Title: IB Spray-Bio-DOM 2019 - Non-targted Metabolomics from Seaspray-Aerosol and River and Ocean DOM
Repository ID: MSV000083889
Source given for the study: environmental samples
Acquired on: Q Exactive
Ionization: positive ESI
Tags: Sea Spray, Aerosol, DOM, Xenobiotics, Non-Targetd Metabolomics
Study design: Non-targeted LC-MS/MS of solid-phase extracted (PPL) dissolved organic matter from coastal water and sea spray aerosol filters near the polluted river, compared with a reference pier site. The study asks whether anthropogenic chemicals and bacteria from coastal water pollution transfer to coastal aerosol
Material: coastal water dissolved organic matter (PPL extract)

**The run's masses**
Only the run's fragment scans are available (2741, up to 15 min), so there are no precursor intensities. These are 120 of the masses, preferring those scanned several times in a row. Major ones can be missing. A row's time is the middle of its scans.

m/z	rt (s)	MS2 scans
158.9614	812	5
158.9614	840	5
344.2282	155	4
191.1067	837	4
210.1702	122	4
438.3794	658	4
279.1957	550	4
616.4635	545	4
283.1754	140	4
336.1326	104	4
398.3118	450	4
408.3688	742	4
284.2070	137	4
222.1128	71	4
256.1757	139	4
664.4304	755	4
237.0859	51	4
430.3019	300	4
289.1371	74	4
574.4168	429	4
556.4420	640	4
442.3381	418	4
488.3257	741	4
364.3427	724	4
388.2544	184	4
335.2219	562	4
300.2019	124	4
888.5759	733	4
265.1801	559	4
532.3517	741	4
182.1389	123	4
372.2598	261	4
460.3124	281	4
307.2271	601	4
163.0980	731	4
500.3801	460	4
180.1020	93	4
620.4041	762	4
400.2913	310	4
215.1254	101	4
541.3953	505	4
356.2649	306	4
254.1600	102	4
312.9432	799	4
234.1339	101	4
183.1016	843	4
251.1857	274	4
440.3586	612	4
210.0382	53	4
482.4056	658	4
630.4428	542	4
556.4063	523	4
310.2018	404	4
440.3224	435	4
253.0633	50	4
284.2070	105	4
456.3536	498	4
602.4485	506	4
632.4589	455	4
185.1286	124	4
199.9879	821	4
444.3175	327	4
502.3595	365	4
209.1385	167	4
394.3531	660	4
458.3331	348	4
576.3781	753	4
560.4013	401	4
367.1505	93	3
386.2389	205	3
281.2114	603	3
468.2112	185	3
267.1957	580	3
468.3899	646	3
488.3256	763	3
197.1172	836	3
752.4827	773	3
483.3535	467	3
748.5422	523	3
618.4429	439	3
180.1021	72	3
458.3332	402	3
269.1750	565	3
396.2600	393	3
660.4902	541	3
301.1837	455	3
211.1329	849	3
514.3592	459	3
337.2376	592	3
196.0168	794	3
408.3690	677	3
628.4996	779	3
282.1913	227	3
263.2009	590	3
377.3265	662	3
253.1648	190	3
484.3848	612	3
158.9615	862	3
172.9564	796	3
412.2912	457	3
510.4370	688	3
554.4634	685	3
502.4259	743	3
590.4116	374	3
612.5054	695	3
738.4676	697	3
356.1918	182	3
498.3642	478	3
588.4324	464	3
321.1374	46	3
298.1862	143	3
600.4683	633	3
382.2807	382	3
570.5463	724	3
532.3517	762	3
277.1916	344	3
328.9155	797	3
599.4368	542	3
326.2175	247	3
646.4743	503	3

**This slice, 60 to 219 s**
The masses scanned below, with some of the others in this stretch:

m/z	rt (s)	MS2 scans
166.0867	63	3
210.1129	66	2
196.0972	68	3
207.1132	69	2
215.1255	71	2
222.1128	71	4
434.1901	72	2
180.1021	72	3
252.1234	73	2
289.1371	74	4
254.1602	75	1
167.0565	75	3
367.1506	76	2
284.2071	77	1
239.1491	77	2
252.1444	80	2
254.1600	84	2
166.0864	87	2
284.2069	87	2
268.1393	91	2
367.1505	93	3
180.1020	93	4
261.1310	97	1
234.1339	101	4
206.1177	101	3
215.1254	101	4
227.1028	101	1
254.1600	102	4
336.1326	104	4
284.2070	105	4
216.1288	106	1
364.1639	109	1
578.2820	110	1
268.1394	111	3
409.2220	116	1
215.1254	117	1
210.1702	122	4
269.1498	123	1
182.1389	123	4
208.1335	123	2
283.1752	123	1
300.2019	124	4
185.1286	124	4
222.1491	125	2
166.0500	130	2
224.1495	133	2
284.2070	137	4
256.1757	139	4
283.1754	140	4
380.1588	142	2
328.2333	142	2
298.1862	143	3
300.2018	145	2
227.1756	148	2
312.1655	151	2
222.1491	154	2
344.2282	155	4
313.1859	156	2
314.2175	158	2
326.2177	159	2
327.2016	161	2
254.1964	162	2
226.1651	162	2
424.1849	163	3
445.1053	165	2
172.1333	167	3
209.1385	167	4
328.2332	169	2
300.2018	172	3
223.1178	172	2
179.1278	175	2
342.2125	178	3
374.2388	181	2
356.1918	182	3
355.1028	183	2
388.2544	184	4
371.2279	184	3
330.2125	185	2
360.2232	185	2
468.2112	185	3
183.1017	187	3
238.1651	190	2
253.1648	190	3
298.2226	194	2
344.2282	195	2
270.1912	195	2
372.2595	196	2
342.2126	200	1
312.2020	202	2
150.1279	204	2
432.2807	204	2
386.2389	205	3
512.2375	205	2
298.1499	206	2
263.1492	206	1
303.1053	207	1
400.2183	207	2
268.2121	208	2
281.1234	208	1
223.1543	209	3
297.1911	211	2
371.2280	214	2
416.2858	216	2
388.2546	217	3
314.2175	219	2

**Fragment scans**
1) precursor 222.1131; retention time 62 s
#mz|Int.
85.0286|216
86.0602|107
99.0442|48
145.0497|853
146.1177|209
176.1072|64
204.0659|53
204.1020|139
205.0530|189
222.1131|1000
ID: Tentative composition C12H16NO3+.

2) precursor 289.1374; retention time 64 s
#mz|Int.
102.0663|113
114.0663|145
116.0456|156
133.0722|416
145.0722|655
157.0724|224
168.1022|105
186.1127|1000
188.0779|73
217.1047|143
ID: Composition C8H17N8O4+; not identified further. Estimated probability 0.98.
Annotated peaks:
  m/z 102.0663 C3H8N3O+
  m/z 114.0663 C4H8N3O+
  m/z 116.0456 C3H6N3O2+
  m/z 145.0722 C4H9N4O2+
  m/z 157.0724 C5H9N4O2+
  m/z 188.0779 C5H10N5O3+
  m/z 217.1047 C6H13N6O3+ (C2H4N2O lost)

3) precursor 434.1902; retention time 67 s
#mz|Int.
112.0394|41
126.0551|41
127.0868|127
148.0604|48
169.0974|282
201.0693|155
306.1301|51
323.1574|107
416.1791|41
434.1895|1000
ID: Likely formula C17H31N5O4S2 ([M+H]+, ion C17H32N5O4S2+). This scan alone may not settle the call. Estimated probability 0.81.
Annotated peaks:
  m/z 112.0394 C5H6NO2+
  m/z 126.0551 C6H8NO2+
  m/z 127.0868 C6H11N2O+
  m/z 148.0604 C5H10NO4+
  m/z 169.0974 C8H13N2O2+
  m/z 306.1301 C12H24N3O2S2+
  m/z 323.1574 C12H27N4O2S2+
  m/z 416.1791 C17H30N5O3S2+ (H2O lost)
  m/z 434.1895 C17H32N5O4S2+ (precursor)

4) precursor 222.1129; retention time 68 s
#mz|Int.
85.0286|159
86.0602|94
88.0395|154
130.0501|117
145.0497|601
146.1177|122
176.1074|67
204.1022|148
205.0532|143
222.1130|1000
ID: Tentative composition C12H16NO3+.

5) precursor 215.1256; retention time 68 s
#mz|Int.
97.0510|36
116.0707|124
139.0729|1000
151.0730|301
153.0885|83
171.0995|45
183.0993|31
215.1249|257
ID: [M+H]+ of C7H14N6O2; a weak lead is 2-N,4-N-bis(methoxymethyl)-1,3,5-triazine-2,4,6-triamine, COCNc1nc(N)nc(NCOC)n1 or something close to it. Estimated probability 0.51.

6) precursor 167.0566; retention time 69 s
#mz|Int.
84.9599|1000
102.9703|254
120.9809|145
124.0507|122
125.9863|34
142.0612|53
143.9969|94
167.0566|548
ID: Likely formula C6H6N4O2 ([M+H]+, ion C6H7N4O2+). Some main peaks are unassigned, so the spectrum may be mixed.

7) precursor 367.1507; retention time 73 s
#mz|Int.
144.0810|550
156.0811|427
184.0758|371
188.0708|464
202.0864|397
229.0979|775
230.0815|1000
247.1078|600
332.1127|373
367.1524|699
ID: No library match. Formula candidates: C17H23N2O7+ 0.90. The first would be C17H22N2O7 as [M+H]+. Assuming C17H23N2O7+: peaks explained: 332.1127 C17H18NO6+, 247.1078 C13H15N2O3+, 230.0815 C13H12NO3+, 229.0979 C13H13N2O2+, 202.0864 C12H12NO2+, 188.0708 C11H10NO2+, 184.0758 C12H10NO+, 156.0811 C11H10N+, 144.0810 C10H10N+. Mass differences fit H2O + NH3 to 332.1127.

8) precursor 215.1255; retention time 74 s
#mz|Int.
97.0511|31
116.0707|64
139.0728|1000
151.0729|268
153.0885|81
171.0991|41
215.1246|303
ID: [M+H]+ of C7H14N6O2; a weak lead is 2-N,4-N-bis(methoxymethyl)-1,3,5-triazine-2,4,6-triamine, COCNc1nc(N)nc(NCOC)n1 or something close to it. Estimated probability 0.51.

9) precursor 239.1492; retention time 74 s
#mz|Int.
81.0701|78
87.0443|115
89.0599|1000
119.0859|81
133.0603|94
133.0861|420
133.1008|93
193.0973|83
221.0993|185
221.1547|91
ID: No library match. Formula candidates: C10H23O6+ 0.54. The first would be C10H22O6 as [M+H]+. Assuming C10H23O6+: assigned ions: 119.0859 C9H11+, 89.0599 C4H9O2+, 87.0443 C4H7O2+, 81.0701 C6H9+.

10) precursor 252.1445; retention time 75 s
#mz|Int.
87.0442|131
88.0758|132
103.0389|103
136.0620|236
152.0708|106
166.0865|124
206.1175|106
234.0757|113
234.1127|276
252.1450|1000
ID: Composition C10H22NO6+; not identified further. This ion alone may not settle the call.

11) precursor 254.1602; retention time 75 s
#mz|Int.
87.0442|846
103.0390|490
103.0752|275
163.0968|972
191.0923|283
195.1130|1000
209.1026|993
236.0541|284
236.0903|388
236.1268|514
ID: Likely formula C10H20O6 ([M+NH4]+, ion C10H24NO6+). This scan alone may not settle the call. Estimated probability 0.74.
Annotated peaks:
  m/z 87.0442 C4H7O2+
  m/z 103.0390 C4H7O3+
  m/z 103.0752 C5H11O2+
  m/z 163.0968 C7H15O4+ (C3H9NO2 lost)
  m/z 191.0923 C8H15O5+
  m/z 209.1026 C8H17O6+ (C2H7N lost)

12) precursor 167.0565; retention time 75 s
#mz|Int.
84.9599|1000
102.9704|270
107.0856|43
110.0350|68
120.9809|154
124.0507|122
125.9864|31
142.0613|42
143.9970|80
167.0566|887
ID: Tentative composition C6H7N4O2+. Some main peaks are unassigned, so the spectrum may be mixed.

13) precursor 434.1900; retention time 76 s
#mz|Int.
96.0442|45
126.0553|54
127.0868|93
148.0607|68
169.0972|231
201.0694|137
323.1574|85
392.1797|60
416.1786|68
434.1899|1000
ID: Likely formula C17H31N5O4S2 ([M+H]+, ion C17H32N5O4S2+). This scan alone may not settle the call. Estimated probability 0.81.
Annotated peaks:
  m/z 96.0442 C5H6NO+
  m/z 126.0553 C6H8NO2+
  m/z 127.0868 C6H11N2O+
  m/z 148.0607 C5H10NO4+
  m/z 169.0972 C8H13N2O2+
  m/z 323.1574 C12H27N4O2S2+
  m/z 392.1797 C15H30N5O3S2+ (C2H2O lost)
  m/z 416.1786 C17H30N5O3S2+ (H2O lost)
  m/z 434.1899 C17H32N5O4S2+ (precursor)

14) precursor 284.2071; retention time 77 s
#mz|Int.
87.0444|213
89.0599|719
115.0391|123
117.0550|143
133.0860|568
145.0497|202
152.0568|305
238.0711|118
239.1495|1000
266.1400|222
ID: Likely formula C12H26O6 ([M+NH4]+, ion C12H30NO6+). Estimated probability 0.86. Class: Organooxygen compounds. This scan alone may not settle the call.
Annotated peaks:
  m/z 87.0444 C4H7O2+
  m/z 89.0599 C4H9O2+
  m/z 115.0391 C5H7O3+
  m/z 117.0550 C5H9O3+
  m/z 145.0497 C6H9O4+
  m/z 239.1495 C10H23O6+ (C2H7N lost)
Ranked candidates for C12H26O6 [M+NH4]+:
  3,6,9,12,15-Pentaoxaheptadecan-1-ol, CCOCCOCCOCCOCCOCCO: 0.49
  other: 0.51

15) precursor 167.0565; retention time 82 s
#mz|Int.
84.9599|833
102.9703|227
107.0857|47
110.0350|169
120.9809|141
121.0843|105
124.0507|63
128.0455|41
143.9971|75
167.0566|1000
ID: Tentative composition C6H7N4O2+. Some main peaks are unassigned, so the spectrum may be mixed.

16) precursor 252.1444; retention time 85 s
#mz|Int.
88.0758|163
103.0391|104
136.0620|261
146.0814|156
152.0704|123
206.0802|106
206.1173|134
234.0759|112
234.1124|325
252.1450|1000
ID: Composition C10H22NO6+; not identified further. This ion alone may not settle the call.

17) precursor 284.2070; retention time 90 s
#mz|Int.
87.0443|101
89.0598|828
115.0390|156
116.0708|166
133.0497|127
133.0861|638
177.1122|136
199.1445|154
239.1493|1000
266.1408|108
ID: Likely formula C12H26O6 ([M+NH4]+, ion C12H30NO6+). Estimated probability 0.84. Class: Organooxygen compounds.
Annotated peaks:
  m/z 87.0443 C4H7O2+
  m/z 89.0598 C4H9O2+
  m/z 115.0390 C5H7O3+
  m/z 133.0497 C5H9O4+
  m/z 239.1493 C10H23O6+ (C2H7N lost)
Ranked candidates for C12H26O6 [M+NH4]+:
  3,6,9,12,15-Pentaoxaheptadecan-1-ol, CCOCCOCCOCCOCCOCCO: 0.41
  other: 0.59

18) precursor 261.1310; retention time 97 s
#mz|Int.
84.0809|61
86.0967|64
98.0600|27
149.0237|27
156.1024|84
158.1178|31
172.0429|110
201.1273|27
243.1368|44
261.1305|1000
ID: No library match. No formula scored well. Fragments with one fitting formula: 158.1178 C8H16NO2+, 156.1024 C8H14NO2+, 98.0600 C5H8NO+, 86.0967 C5H12N+, 84.0809 C5H10N+. Commonly read as 86.0967 (leucine or isoleucine immonium), 84.0809 (lysine or pipecolate immonium), though other structures fit.

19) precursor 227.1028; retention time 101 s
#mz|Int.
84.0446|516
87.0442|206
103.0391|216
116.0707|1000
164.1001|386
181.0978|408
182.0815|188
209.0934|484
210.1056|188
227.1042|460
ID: Likely formula C10H14N2O4 ([M+H]+, ion C10H15N2O4+). Estimated probability 0.82. Class: Carboxylic acids and derivatives.
Annotated peaks:
  m/z 84.0446 C4H6NO+
  m/z 87.0442 C4H7O2+
  m/z 103.0391 C4H7O3+
  m/z 116.0707 C5H10NO2+
  m/z 181.0978 C9H13N2O2+ (CH2O2 lost)
  m/z 182.0815 C9H12NO3+ (CH3NO lost)
  m/z 227.1042 C10H15N2O4+ (precursor)

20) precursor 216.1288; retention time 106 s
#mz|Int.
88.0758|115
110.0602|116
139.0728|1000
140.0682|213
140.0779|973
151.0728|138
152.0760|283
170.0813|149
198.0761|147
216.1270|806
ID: Composition C7H15N6O2+; not identified further. What was isolated is the M+1 isotope of that ion.

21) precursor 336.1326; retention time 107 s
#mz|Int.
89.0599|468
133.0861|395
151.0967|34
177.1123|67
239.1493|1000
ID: Tentatively O=S(=O)(O)OCCOCCOCCOCCOCCO (C10H22O9S, [M+NH4]+). Estimated probability 0.69.
Annotated peaks:
  m/z 89.0599 C4H9O2+
  m/z 177.1123 C8H17O4+
  m/z 239.1493 C10H23O6+ (H3NO3S lost)
Ranked candidates for C10H22O9S [M+NH4]+:
  O=S(=O)(O)OCCOCCOCCOCCOCCO: 0.69
  other: 0.31

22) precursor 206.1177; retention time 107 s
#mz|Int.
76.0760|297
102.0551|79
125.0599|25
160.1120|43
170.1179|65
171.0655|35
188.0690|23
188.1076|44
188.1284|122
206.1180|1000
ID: Tentative composition C12H16NO2+. Estimated probability 0.85.
Annotated peaks:
  m/z 76.0760 C3H10NO+
  m/z 102.0551 C4H8NO2+
  m/z 125.0599 C7H9O2+ (C5H7N lost)
  m/z 160.1120 C11H14N+ (CH2O2 lost)
  m/z 188.1076 C12H14NO+ (H2O lost)
  m/z 206.1180 C12H16NO2+ (precursor)

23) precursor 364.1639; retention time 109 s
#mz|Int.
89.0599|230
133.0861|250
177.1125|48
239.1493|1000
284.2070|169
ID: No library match. Formula candidates: C14H27N3O6P+ 0.44. Mass differences fit SO3 to 284.2070. Fragments with one fitting formula: 89.0599 C4H9O2+. Commonly read as 89.0599 (polyethylene glycol unit), though other structures fit.

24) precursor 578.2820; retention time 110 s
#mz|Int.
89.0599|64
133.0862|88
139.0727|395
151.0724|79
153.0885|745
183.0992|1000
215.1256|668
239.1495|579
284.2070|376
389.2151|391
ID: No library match. No formula scored well. Fragments with one fitting formula: 89.0599 C4H9O2+.

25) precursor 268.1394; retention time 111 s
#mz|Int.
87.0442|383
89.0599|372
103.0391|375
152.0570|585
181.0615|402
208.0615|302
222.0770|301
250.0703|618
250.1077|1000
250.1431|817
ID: Tentative composition C10H22NO7+. The call may need more than this one scan.

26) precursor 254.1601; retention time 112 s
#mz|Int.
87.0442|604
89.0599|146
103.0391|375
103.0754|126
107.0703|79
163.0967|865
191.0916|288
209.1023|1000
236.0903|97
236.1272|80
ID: Likely formula C10H20O6 ([M+NH4]+, ion C10H24NO6+). Estimated probability 0.78.
Annotated peaks:
  m/z 87.0442 C4H7O2+
  m/z 89.0599 C4H9O2+
  m/z 103.0391 C4H7O3+
  m/z 103.0754 C5H11O2+
  m/z 107.0703 C4H11O3+
  m/z 163.0967 C7H15O4+ (C3H9NO2 lost)
  m/z 191.0916 C8H15O5+
  m/z 209.1023 C8H17O6+ (C2H7N lost)

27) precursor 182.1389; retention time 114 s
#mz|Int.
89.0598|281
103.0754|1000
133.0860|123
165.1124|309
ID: [M+NH4]+ of C7H16O4, probably Triethylene glycol monomethyl ether, COCCOCCOCCO. Estimated probability 0.80. Class: Organooxygen compounds.
Annotated peaks:
  m/z 89.0598 C4H9O2+
  m/z 103.0754 C5H11O2+
  m/z 165.1124 C7H17O4+ (NH3 lost)
Ranked candidates for C7H16O4 [M+NH4]+:
  Triethylene glycol monomethyl ether, COCCOCCOCCO: 0.80
  other: 0.20

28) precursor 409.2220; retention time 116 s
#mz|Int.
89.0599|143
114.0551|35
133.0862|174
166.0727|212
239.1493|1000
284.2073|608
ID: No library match. No formula scored well. Fragments with one fitting formula: 166.0727 C6H8N5O+, 89.0599 C4H9O2+.

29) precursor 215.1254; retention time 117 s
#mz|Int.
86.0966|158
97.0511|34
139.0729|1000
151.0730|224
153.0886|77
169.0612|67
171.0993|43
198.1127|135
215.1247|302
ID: [M+H]+ of C7H14N6O2; a weak lead is 2-N,4-N-bis(methoxymethyl)-1,3,5-triazine-2,4,6-triamine, COCNc1nc(N)nc(NCOC)n1 or something close to it. Estimated probability 0.50.

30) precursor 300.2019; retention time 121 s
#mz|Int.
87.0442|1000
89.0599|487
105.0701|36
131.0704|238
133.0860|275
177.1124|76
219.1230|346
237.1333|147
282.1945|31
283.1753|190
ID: [M+NH4]+ of C12H26O7, probably Hexaethylene glycol, OCCOCCOCCOCCOCCOCCO. Estimated probability 0.81. Class: Organooxygen compounds.
Annotated peaks:
  m/z 87.0442 C4H7O2+
  m/z 89.0599 C4H9O2+
  m/z 131.0704 C6H11O3+
  m/z 219.1230 C10H19O5+
  m/z 237.1333 C10H21O6+
  m/z 283.1753 C12H27O7+ (NH3 lost)
Ranked candidates for C12H26O7 [M+NH4]+:
  Hexaethylene glycol, OCCOCCOCCOCCOCCOCCO: 0.81
  other: 0.19

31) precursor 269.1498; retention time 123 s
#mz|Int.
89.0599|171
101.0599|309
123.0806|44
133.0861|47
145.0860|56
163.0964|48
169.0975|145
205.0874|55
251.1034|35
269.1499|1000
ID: Tentative composition C13H21N2O4+. Estimated probability 0.82.
Annotated peaks:
  m/z 89.0599 C4H9O2+
  m/z 101.0599 C5H9O2+
  m/z 123.0806 C8H11O+
  m/z 145.0860 C7H13O3+
  m/z 163.0964 C7H15O4+
  m/z 169.0975 C8H13N2O2+
  m/z 269.1499 C13H21N2O4+ (precursor)

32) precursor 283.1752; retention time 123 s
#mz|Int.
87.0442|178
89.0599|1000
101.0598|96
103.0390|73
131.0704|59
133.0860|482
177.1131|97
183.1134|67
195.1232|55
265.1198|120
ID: Elutes with scan 30, and the two masses fit one molecule, C12H26O7, as [M+NH4]+ there and [M+H]+ here. From this scan alone: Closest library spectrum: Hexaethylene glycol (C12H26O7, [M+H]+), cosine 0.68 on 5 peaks; too weak to name it. Formula candidates: C12H27O7+ 0.45. Fragments with one fitting formula: 89.0599 C4H9O2+. Commonly read as 89.0599 (polyethylene glycol unit), though other structures fit.

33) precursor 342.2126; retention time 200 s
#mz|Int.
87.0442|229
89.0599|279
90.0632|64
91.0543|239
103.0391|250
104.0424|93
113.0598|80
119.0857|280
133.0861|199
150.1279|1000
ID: Tentative composition C14H32NO8+. Estimated probability 0.60.
Annotated peaks:
  m/z 87.0442 C4H7O2+
  m/z 89.0599 C4H9O2+
  m/z 91.0543 C7H7+
  m/z 103.0391 C4H7O3+
  m/z 113.0598 C6H9O2+
  m/z 119.0857 C9H11+
  m/z 150.1279 C10H16N+
Ranked candidates for C14H28O8 [M+NH4]+:
  formylmethyl hexaethylene glycol, O=CCOCCOCCOCCOCCOCCOCCO: 0.14
  other: 0.86

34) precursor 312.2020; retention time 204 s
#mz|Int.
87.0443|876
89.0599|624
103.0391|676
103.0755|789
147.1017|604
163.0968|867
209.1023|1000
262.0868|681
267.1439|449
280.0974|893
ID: Tentative composition C13H30NO7+. Estimated probability 0.79.
Annotated peaks:
  m/z 87.0443 C4H7O2+
  m/z 89.0599 C4H9O2+
  m/z 103.0391 C4H7O3+
  m/z 103.0755 C5H11O2+
  m/z 147.1017 C7H15O3+
  m/z 163.0968 C7H15O4+
  m/z 209.1023 C8H17O6+
  m/z 267.1439 C11H23O7+ (C2H7N lost)

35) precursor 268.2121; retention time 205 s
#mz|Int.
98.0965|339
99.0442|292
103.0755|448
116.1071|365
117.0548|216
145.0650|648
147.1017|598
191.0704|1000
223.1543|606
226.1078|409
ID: Composition C12H30NO5+; not identified further. This scan alone may not settle the call. Estimated probability 0.94.
Annotated peaks:
  m/z 99.0442 C5H7O2+
  m/z 103.0755 C5H11O2+
  m/z 117.0548 C5H9O3+
  m/z 147.1017 C7H15O3+
  m/z 223.1543 C10H23O5+ (C2H7N lost)

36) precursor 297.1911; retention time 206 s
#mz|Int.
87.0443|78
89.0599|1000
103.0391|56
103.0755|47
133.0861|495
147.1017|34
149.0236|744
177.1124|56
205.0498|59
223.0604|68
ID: Likely formula C13H28O7 ([M+H]+, ion C13H29O7+). Estimated probability 0.75.
Annotated peaks:
  m/z 87.0443 C4H7O2+
  m/z 89.0599 C4H9O2+
  m/z 103.0391 C4H7O3+
  m/z 103.0755 C5H11O2+
  m/z 177.1124 C8H17O4+
Ranked candidates for C13H28O7 [M+H]+:
  hexaethylene glycol monomethyl ether, COCCOCCOCCOCCOCCOCCO: 0.20
  other: 0.80

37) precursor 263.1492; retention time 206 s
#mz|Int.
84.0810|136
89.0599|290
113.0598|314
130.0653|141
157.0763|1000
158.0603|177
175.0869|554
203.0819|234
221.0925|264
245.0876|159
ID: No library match. No formula scored well. Fragments with one fitting formula: 157.0763 C10H9N2+, 130.0653 C9H8N+, 113.0598 C6H9O2+, 89.0599 C4H9O2+, 84.0810 C5H10N+. Commonly read as 89.0599 (polyethylene glycol unit), though other structures fit.

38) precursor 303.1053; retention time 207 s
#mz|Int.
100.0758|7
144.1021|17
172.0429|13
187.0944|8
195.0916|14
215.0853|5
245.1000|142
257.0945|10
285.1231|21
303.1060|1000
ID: Tentative composition C11H20NaO8+. This scan alone may not settle the call. Estimated probability 0.74.
Annotated peaks:
  m/z 187.0944 C7H16NaO4+
  m/z 245.1000 C9H18NaO6+ (C2H2O2 lost)
  m/z 303.1060 C11H20NaO8+ (precursor)

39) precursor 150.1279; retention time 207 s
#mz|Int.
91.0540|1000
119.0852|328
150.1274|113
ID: Composition C10H16N+; not identified further. Estimated probability 1.00. Class: Benzene and substituted derivatives.
Annotated peaks:
  m/z 91.0540 C7H7+ (C3H9N lost)
  m/z 119.0852 C9H11+ (CH5N lost)
  m/z 150.1274 C10H16N+ (precursor)

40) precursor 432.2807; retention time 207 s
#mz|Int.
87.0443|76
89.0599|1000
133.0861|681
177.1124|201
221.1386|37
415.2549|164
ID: [M+NH4]+ of C18H38O10, probably Nonaethylene glycol, OCCOCCOCCOCCOCCOCCOCCOCCOCCO. Estimated probability 0.72. Class: Organooxygen compounds.
Annotated peaks:
  m/z 87.0443 C4H7O2+
  m/z 89.0599 C4H9O2+
  m/z 177.1124 C8H17O4+
  m/z 415.2549 C18H39O10+ (NH3 lost)
Ranked candidates for C18H38O10 [M+NH4]+:
  Nonaethylene glycol, OCCOCCOCCOCCOCCOCCOCCOCCOCCO: 0.72
  other: 0.28

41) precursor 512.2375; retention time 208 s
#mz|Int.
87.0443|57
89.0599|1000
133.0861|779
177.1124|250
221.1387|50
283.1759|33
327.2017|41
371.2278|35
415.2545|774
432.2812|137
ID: [M+NH4]+ of C18H38O13S, probably O=S(=O)(O)OCCOCCOCCOCCOCCOCCOCCOCCOCCO. Estimated probability 0.72.
Annotated peaks:
  m/z 87.0443 C4H7O2+
  m/z 89.0599 C4H9O2+
  m/z 177.1124 C8H17O4+
  m/z 221.1387 C10H21O5+
  m/z 327.2017 C14H31O8+
  m/z 415.2545 C18H39O10+ (H3NO3S lost)
Ranked candidates for C18H38O13S [M+NH4]+:
  O=S(=O)(O)OCCOCCOCCOCCOCCOCCOCCOCCOCCO: 0.72
  other: 0.28

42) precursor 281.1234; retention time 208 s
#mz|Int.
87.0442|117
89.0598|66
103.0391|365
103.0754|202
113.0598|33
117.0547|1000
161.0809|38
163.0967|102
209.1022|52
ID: Tentatively COC(=O)COCCOCCOCCOCC(=O)O (C11H20O8, [M+H]+). Estimated probability 0.51. Class: Carboxylic acids and derivatives.
Annotated peaks:
  m/z 87.0442 C4H7O2+
  m/z 89.0598 C4H9O2+
  m/z 103.0391 C4H7O3+
  m/z 103.0754 C5H11O2+
  m/z 117.0547 C5H9O3+
  m/z 163.0967 C7H15O4+
  m/z 209.1022 C8H17O6+ (C3H4O2 lost)
Ranked candidates for C11H20O8 [M+H]+:
  COC(=O)COCCOCCOCCOCC(=O)O: 0.51
  other: 0.49

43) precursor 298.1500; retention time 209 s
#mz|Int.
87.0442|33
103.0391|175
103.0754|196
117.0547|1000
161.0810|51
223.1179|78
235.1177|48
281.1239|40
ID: Appears at about the same time as scan 42, and the two masses fit one molecule, C11H20O8, as [M+H]+ there and [M+NH4]+ here. Tentatively COC(=O)COCCOCCOCCOCC(=O)O (C11H20O8, [M+NH4]+). Estimated probability 0.57. Class: Carboxylic acids and derivatives.
Annotated peaks:
  m/z 103.0391 C4H7O3+
  m/z 103.0754 C5H11O2+
  m/z 117.0547 C5H9O3+
  m/z 161.0810 C7H13O4+
  m/z 223.1179 C9H19O6+ (C2H5NO2 lost)
  m/z 235.1177 C10H19O6+ (CH5NO2 lost)
  m/z 281.1239 C11H21O8+ (NH3 lost)
Ranked candidates for C11H20O8 [M+NH4]+:
  COC(=O)COCCOCCOCCOCC(=O)O: 0.57
  other: 0.43

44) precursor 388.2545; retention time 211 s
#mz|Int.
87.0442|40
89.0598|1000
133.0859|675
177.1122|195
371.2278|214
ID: Tentatively Octaethylene glycol, OCCOCCOCCOCCOCCOCCOCCOCCO (C16H34O9, [M+NH4]+). Estimated probability 0.59. Class: Organooxygen compounds.
Annotated peaks:
  m/z 87.0442 C4H7O2+
  m/z 89.0598 C4H9O2+
  m/z 177.1122 C8H17O4+
  m/z 371.2278 C16H35O9+ (NH3 lost)
Ranked candidates for C16H34O9 [M+NH4]+:
  Octaethylene glycol, OCCOCCOCCOCCOCCOCCOCCOCCO: 0.59
  other: 0.41

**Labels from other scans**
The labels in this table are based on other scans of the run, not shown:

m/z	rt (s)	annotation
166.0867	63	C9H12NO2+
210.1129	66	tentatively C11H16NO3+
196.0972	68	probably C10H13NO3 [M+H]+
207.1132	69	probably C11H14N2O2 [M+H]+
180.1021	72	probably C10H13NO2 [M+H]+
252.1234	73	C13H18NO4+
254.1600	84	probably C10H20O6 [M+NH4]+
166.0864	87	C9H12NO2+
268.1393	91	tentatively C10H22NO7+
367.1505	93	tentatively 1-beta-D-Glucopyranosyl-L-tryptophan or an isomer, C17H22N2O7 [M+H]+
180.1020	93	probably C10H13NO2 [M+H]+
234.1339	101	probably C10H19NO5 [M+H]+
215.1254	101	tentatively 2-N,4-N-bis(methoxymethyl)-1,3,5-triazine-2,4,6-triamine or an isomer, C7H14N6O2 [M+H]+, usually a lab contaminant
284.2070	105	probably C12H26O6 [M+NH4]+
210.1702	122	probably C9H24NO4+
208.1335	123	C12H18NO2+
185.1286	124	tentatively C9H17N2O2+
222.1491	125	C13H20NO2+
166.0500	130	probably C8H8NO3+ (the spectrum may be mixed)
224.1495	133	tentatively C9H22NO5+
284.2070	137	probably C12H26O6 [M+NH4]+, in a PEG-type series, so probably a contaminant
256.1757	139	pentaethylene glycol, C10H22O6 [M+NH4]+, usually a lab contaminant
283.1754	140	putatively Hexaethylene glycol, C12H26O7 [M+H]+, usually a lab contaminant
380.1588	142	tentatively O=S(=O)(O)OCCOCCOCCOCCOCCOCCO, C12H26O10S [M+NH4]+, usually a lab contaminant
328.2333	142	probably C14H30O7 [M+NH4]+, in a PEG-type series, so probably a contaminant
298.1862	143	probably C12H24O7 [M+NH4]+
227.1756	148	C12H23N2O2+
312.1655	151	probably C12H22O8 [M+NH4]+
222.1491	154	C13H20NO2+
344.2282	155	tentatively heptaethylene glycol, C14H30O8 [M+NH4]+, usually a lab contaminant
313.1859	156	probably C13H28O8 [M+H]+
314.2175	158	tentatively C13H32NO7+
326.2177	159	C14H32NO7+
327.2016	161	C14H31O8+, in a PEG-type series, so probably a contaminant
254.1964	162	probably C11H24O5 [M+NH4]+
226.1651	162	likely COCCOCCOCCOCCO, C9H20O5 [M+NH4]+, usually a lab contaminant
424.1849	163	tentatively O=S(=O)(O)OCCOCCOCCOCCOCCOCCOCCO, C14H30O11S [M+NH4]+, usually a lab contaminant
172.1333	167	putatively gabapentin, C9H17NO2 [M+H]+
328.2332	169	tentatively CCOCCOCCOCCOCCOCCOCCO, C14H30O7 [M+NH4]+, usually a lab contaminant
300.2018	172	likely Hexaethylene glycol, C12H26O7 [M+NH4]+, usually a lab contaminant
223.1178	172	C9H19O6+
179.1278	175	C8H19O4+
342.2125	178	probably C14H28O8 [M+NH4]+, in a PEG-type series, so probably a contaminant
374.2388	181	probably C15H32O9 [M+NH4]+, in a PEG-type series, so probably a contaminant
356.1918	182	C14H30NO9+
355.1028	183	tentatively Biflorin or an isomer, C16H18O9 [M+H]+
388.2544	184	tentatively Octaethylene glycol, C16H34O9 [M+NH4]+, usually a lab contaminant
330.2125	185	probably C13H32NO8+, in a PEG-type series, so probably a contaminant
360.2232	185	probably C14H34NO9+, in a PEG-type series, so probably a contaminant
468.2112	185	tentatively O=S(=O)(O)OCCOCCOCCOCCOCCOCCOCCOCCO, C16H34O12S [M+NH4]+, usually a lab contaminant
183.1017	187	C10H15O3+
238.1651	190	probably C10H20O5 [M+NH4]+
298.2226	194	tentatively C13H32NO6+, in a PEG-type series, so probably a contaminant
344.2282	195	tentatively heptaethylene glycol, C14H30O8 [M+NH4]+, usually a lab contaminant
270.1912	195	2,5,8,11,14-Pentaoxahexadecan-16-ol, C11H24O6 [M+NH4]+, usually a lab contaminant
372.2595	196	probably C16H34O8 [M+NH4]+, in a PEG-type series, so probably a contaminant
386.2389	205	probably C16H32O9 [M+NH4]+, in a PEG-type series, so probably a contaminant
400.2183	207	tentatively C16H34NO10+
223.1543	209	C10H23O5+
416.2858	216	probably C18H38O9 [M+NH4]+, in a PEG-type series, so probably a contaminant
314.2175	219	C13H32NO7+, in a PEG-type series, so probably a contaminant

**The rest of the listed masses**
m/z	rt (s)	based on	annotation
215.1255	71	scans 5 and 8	tentatively 2-N,4-N-bis(methoxymethyl)-1,3,5-triazine-2,4,6-triamine or an isomer, C7H14N6O2 [M+H]+, usually a lab contaminant
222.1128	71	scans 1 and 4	tentatively C12H16NO3+
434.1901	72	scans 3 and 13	probably C17H31N5O4S2 [M+H]+
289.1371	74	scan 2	C8H17N8O4+
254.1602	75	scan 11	probably C10H20O6 [M+NH4]+
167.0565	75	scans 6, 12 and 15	probably C6H6N4O2 [M+H]+ (the spectrum may be mixed)
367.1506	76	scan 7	unknown
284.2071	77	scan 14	probably C12H26O6 [M+NH4]+
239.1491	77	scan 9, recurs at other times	unknown (perhaps background, or a peak's tail)
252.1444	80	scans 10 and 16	probably C10H22NO6+
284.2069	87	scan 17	probably C12H26O6 [M+NH4]+
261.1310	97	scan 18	unknown
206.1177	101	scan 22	tentatively C12H16NO2+
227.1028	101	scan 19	probably C10H14N2O4 [M+H]+
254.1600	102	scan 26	probably C10H20O6 [M+NH4]+
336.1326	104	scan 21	tentatively O=S(=O)(O)OCCOCCOCCOCCOCCO, C10H22O9S [M+NH4]+, usually a lab contaminant
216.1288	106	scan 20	perhaps an isotope peak of C7H15N6O2+
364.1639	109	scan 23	unknown
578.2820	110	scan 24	unknown
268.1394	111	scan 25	tentatively C10H22NO7+
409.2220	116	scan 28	unknown
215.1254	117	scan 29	tentatively 2-N,4-N-bis(methoxymethyl)-1,3,5-triazine-2,4,6-triamine or an isomer, C7H14N6O2 [M+H]+, usually a lab contaminant
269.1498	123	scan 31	tentatively C13H21N2O4+
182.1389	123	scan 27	likely Triethylene glycol monomethyl ether, C7H16O4 [M+NH4]+, usually a lab contaminant
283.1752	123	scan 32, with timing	probably [M+H]+ of the molecule that gives 300.2019 (likely Hexaethylene glycol), usually a lab contaminant
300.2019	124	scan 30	likely Hexaethylene glycol, C12H26O7 [M+NH4]+, usually a lab contaminant
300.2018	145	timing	probably [M+NH4]+ of the molecule that gives 283.1754 (putatively Hexaethylene glycol), usually a lab contaminant
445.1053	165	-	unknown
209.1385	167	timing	probably [M+H]+ of the molecule that gives 226.1651 (likely COCCOCCOCCOCCO), usually a lab contaminant
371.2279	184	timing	probably [M+H]+ of the molecule that gives 388.2544 (tentatively Octaethylene glycol), usually a lab contaminant
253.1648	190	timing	probably [M+H]+ of the molecule that gives 270.1912 (2,5,8,11,14-Pentaoxahexadecan-16-ol), usually a lab contaminant
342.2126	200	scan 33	tentatively C14H32NO8+, in a PEG-type series, so probably a contaminant
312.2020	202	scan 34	tentatively C13H30NO7+, in a PEG-type series, so probably a contaminant
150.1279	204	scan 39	C10H16N+
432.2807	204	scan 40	likely Nonaethylene glycol, C18H38O10 [M+NH4]+, usually a lab contaminant
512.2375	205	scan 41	likely O=S(=O)(O)OCCOCCOCCOCCOCCOCCOCCOCCOCCO, C18H38O13S [M+NH4]+, usually a lab contaminant
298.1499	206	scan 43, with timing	probably [M+NH4]+ of the molecule that gives 281.1234 (tentatively COC(=O)COCCOCCOCCOCC(=O)O), usually a lab contaminant
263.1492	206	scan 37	unknown
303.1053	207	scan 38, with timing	probably [M+Na]+ of the molecule that gives 281.1234 (tentatively COC(=O)COCCOCCOCCOCC(=O)O), usually a lab contaminant
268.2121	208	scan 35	probably C12H30NO5+
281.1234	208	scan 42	tentatively COC(=O)COCCOCCOCCOCC(=O)O, C11H20O8 [M+H]+, usually a lab contaminant
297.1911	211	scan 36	probably C13H28O7 [M+H]+, in a PEG-type series, so probably a contaminant
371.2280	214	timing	probably [M+H]+ of the molecule that gives 388.2546 (tentatively Octaethylene glycol), usually a lab contaminant
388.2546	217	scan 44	tentatively Octaethylene glycol, C16H34O9 [M+NH4]+, usually a lab contaminant

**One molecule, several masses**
- At 124 s, 2 masses probably come from one molecule, likely Hexaethylene glycol (C12H26O7), usually a lab contaminant: 300.2019 [M+NH4]+ and 283.1752 [M+H]+.
- At 140 s, 2 masses probably come from one molecule, putatively Hexaethylene glycol (C12H26O7), usually a lab contaminant: 283.1754 [M+H]+ and 300.2018 [M+NH4]+.
- At 162 s, 2 masses probably come from one molecule, likely COCCOCCOCCOCCO (C9H20O5), usually a lab contaminant: 226.1651 [M+NH4]+ and 209.1385 [M+H]+.
- At 184 s, 2 masses probably come from one molecule, tentatively Octaethylene glycol (C16H34O9), usually a lab contaminant: 388.2544 [M+NH4]+ and 371.2279 [M+H]+.
- At 195 s, 2 masses probably come from one molecule, 2,5,8,11,14-Pentaoxahexadecan-16-ol (C11H24O6), usually a lab contaminant: 270.1912 [M+NH4]+ and 253.1648 [M+H]+.
- At 208 s, 3 masses probably come from one molecule, tentatively COC(=O)COCCOCCOCCOCC(=O)O (C11H20O8), usually a lab contaminant: 281.1234 [M+H]+, 303.1053 [M+Na]+ and 298.1499 [M+NH4]+.
- At 217 s, 2 masses probably come from one molecule, tentatively Octaethylene glycol (C16H34O9), usually a lab contaminant: 388.2546 [M+NH4]+ and 371.2280 [M+H]+.